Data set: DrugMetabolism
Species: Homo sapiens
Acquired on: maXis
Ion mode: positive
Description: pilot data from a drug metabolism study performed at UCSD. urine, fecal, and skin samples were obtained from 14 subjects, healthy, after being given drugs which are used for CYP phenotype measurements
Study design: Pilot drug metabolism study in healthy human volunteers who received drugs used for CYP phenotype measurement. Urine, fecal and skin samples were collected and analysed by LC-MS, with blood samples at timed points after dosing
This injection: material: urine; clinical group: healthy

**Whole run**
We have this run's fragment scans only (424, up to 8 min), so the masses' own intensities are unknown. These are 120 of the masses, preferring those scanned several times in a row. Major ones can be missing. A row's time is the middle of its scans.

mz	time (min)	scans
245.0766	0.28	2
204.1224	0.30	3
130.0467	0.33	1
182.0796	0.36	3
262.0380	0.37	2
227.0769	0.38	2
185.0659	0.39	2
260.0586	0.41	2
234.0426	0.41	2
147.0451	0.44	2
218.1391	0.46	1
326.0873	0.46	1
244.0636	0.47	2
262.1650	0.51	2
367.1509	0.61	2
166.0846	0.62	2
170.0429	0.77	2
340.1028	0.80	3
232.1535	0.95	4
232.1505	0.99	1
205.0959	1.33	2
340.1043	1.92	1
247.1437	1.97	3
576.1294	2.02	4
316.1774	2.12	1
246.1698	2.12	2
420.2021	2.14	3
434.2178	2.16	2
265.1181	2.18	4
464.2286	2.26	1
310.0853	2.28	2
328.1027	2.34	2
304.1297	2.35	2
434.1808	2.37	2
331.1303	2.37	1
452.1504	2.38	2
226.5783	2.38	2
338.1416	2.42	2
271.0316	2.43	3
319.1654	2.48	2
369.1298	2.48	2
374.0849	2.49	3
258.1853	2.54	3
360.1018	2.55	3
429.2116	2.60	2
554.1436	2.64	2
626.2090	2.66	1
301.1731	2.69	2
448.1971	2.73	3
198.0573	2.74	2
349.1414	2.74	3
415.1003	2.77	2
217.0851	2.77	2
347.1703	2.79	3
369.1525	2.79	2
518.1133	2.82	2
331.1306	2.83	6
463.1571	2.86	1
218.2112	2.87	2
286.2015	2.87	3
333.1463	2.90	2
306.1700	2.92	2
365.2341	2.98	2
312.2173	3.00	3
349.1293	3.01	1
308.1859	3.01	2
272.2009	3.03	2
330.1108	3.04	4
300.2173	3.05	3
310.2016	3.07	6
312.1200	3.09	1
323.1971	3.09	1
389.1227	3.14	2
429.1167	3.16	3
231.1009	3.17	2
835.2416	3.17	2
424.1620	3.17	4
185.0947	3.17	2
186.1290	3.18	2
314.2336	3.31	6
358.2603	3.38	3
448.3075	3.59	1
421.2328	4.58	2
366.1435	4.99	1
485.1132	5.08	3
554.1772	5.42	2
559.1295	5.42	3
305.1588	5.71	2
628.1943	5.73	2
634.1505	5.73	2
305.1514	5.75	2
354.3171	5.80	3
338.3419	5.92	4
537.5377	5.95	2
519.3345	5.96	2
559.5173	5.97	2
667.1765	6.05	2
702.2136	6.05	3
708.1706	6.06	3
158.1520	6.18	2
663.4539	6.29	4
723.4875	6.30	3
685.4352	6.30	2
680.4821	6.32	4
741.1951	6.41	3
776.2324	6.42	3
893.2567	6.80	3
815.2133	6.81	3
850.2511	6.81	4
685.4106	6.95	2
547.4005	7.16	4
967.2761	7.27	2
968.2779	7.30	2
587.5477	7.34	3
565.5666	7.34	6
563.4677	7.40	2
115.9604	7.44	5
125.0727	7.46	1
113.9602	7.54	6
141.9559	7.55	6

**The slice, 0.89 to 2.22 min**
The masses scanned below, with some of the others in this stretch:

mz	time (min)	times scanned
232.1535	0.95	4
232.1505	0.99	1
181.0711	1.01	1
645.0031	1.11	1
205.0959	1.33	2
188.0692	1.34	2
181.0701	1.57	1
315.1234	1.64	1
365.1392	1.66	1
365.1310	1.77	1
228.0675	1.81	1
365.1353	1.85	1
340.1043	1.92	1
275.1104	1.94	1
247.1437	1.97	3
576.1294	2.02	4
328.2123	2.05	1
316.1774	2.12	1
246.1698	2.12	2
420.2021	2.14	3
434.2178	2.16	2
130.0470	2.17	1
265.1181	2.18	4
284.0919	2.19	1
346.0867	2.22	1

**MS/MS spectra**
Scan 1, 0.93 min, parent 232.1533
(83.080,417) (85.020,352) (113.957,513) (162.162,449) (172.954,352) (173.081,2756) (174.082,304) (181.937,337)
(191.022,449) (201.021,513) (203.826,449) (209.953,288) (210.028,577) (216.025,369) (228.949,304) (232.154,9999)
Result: Composition C11H22NO4+; not identified further. This scan alone may not settle the call.

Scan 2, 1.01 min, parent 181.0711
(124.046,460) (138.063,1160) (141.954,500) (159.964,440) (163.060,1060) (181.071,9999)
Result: Ion C7H9N4O2+, likely [M+H]+ of C7H8N4O2; structure open.

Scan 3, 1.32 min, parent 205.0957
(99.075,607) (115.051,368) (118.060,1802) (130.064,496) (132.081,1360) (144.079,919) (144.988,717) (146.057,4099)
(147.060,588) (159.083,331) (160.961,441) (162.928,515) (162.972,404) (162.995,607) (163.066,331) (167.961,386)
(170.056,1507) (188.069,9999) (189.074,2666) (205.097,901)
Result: Likely Tryptophan, NC(Cc1c[nH]c2ccccc12)C(=O)O (C11H12N2O2, [M+H]+). Confidence 0.87. Likely class: Indoles and derivatives. This scan alone may not settle the call.
Fragment ions: 205.097 = C11H13N2O2+ (precursor) | 188.069 = C11H10NO2+ | 144.079 = C10H10N+ | 132.081 = C9H10N+ (*Cc1c[nH]c2ccccc12) | 130.064 = C9H8N+ indolylmethyl (quinolinium)
Possible structures for C11H12N2O2 [M+H]+ (probability): Tryptophan, NC(Cc1c[nH]c2ccccc12)C(=O)O 0.87 | something else 0.13

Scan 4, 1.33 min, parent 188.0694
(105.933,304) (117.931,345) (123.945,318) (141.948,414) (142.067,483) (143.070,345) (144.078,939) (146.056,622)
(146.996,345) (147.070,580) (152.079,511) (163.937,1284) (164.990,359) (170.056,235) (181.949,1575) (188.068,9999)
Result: Comes out with scan 3, and together they fit one molecule, C11H12N2O2, as [M+H]+ there and [M+H-NH3]+ here. So this ion is probably C11H10NO2+.

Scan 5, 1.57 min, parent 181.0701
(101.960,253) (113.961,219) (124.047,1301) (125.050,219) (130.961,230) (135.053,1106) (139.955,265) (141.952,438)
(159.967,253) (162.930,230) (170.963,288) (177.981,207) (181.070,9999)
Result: Composition C7H9N4O2+; not identified further. This scan alone may not settle the call.

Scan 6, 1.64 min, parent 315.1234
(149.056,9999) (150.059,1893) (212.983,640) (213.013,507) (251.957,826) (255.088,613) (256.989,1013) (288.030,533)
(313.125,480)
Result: Best ion formula, uncertain: C18H19O5+. This scan alone may not settle the call. Some main peaks are unassigned, so the spectrum may be mixed.

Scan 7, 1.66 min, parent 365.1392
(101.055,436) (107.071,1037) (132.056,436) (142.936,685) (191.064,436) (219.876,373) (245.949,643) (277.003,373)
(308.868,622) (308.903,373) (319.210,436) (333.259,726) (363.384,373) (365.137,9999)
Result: Composition C20H22NaO5+; not identified further. This ion alone may not settle the call.

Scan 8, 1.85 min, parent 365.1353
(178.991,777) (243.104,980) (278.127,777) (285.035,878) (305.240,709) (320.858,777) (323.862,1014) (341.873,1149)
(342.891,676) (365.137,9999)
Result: Best ion formula, uncertain: C20H22NaO5+. This ion alone may not settle the call.

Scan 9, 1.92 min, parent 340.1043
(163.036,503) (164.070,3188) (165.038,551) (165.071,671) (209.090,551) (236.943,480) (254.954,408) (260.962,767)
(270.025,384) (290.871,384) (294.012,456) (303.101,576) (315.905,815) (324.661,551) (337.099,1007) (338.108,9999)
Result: Best ion formula, uncertain: C15H18NO8+. This scan alone may not settle the call. Some main peaks are unassigned, so the spectrum may be mixed.

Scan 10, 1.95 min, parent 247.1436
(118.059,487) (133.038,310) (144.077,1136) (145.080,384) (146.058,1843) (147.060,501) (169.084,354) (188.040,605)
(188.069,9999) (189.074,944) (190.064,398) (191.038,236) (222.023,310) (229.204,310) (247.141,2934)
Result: Best ion formula, uncertain: C14H19N2O2+. This scan alone may not settle the call. Confidence 0.88.
Fragment ions: 247.141 = C14H19N2O2+ (precursor) | 188.069 = C11H10NO2+ | 146.058 = C9H8NO+

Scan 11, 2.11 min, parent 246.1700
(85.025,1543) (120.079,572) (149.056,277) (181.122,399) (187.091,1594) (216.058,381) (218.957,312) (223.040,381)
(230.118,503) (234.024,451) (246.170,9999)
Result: Best ion formula, uncertain: C12H24NO4+.

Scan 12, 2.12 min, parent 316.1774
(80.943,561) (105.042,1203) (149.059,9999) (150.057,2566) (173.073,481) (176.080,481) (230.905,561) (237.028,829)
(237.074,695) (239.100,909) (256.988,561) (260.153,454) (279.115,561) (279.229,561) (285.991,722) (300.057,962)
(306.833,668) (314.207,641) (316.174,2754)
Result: Tentatively 2-[2-[2-(2-hydroxyethoxy)ethoxy]ethoxy]ethyl benzoate, O=C(OCCOCCOCCOCCO)c1ccccc1 (C15H22O6, [M+NH4]+). This scan alone may not settle the call. Confidence 0.62.
Fragment ions: 316.174 = C15H26NO6+ (precursor) | 149.059 = C9H9O2+
Possible structures for C15H22O6 [M+NH4]+ (probability): 2-[2-[2-(2-hydroxyethoxy)ethoxy]ethoxy]ethyl benzoate, O=C(OCCOCCOCCOCCO)c1ccccc1 0.62 | something else 0.38

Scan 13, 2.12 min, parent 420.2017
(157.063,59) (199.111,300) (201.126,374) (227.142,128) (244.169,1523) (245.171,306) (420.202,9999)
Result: Tentatively O=C(O)C1OC(Oc2ccc3c(c2)C24CCCCC2C(C3)NCC4)C(O)C(O)C1O or a related isomer (C22H29NO7, [M+H]+). Confidence 0.68. Likely class: Morphinans.
Fragment ions: 420.202 = C22H30NO7+ (precursor) | 244.169 = C16H22NO+ | 227.142 = C16H19O+ | 201.126 = C14H17O+ | 199.111 = C14H15O+

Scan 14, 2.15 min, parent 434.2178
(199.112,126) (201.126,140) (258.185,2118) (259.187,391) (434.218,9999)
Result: Tentatively dextrorphan O-glucuronide, CN1CCC23CCCCC2C1Cc1ccc(OC2OC(C(=O)O)C(O)C(O)C2O)cc13 or a related isomer (C23H31NO7, [M+H]+). Confidence 0.68. Likely class: Morphinans.
Fragment ions: 434.218 = C23H32NO7+ (precursor) | 258.185 = C17H24NO+ | 201.126 = C14H17O+ | 199.112 = C14H15O+

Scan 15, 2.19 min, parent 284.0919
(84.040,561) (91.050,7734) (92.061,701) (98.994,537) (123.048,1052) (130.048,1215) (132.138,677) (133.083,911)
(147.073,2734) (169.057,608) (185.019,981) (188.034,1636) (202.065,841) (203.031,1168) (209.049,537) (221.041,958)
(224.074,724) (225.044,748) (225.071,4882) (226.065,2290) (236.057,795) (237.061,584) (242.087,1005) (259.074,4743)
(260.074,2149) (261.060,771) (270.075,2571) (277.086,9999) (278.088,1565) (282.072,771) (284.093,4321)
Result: Best ion formula, uncertain: C16H14NO4+. This ion alone may not settle the call. Some main peaks are unassigned, so the spectrum may be mixed.

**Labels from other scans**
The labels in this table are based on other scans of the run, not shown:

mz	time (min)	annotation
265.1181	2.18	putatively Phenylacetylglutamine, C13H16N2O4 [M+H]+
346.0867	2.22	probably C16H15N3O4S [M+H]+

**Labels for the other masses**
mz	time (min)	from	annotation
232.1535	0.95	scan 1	probably C11H22NO4+
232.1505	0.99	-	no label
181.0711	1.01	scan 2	probably C7H8N4O2 [M+H]+
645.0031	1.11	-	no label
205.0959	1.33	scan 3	likely Tryptophan, C11H12N2O2 [M+H]+
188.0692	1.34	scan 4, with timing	probably [M+H-NH3]+ of the molecule that gives 205.0959 (likely Tryptophan)
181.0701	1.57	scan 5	probably C7H9N4O2+
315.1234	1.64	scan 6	tentatively C18H19O5+ (the spectrum may be mixed)
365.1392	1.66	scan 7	probably C20H22NaO5+
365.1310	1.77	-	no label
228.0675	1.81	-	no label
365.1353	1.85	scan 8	tentatively C20H22NaO5+
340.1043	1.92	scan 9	tentatively C15H18NO8+ (the spectrum may be mixed)
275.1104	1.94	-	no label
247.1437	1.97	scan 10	tentatively C14H19N2O2+
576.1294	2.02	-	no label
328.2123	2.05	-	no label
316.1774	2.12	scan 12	tentatively 2-[2-[2-(2-hydroxyethoxy)ethoxy]ethoxy]ethyl benzoate, C15H22O6 [M+NH4]+, usually a lab contaminant
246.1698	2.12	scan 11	tentatively C12H24NO4+
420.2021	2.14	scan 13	tentatively O=C(O)C1OC(Oc2ccc3c(c2)C24CCCCC2C(C3)NCC4)C(O)C(O)C1O or an isomer, C22H29NO7 [M+H]+
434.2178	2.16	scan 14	tentatively dextrorphan O-glucuronide or an isomer, C23H31NO7 [M+H]+
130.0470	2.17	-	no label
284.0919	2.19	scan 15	tentatively C16H14NO4+ (the spectrum may be mixed)

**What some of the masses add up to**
- At 1.33 min, 2 masses probably come from one molecule, likely Tryptophan (C11H12N2O2): 205.0959 [M+H]+ and 188.0692 [M+H-NH3]+.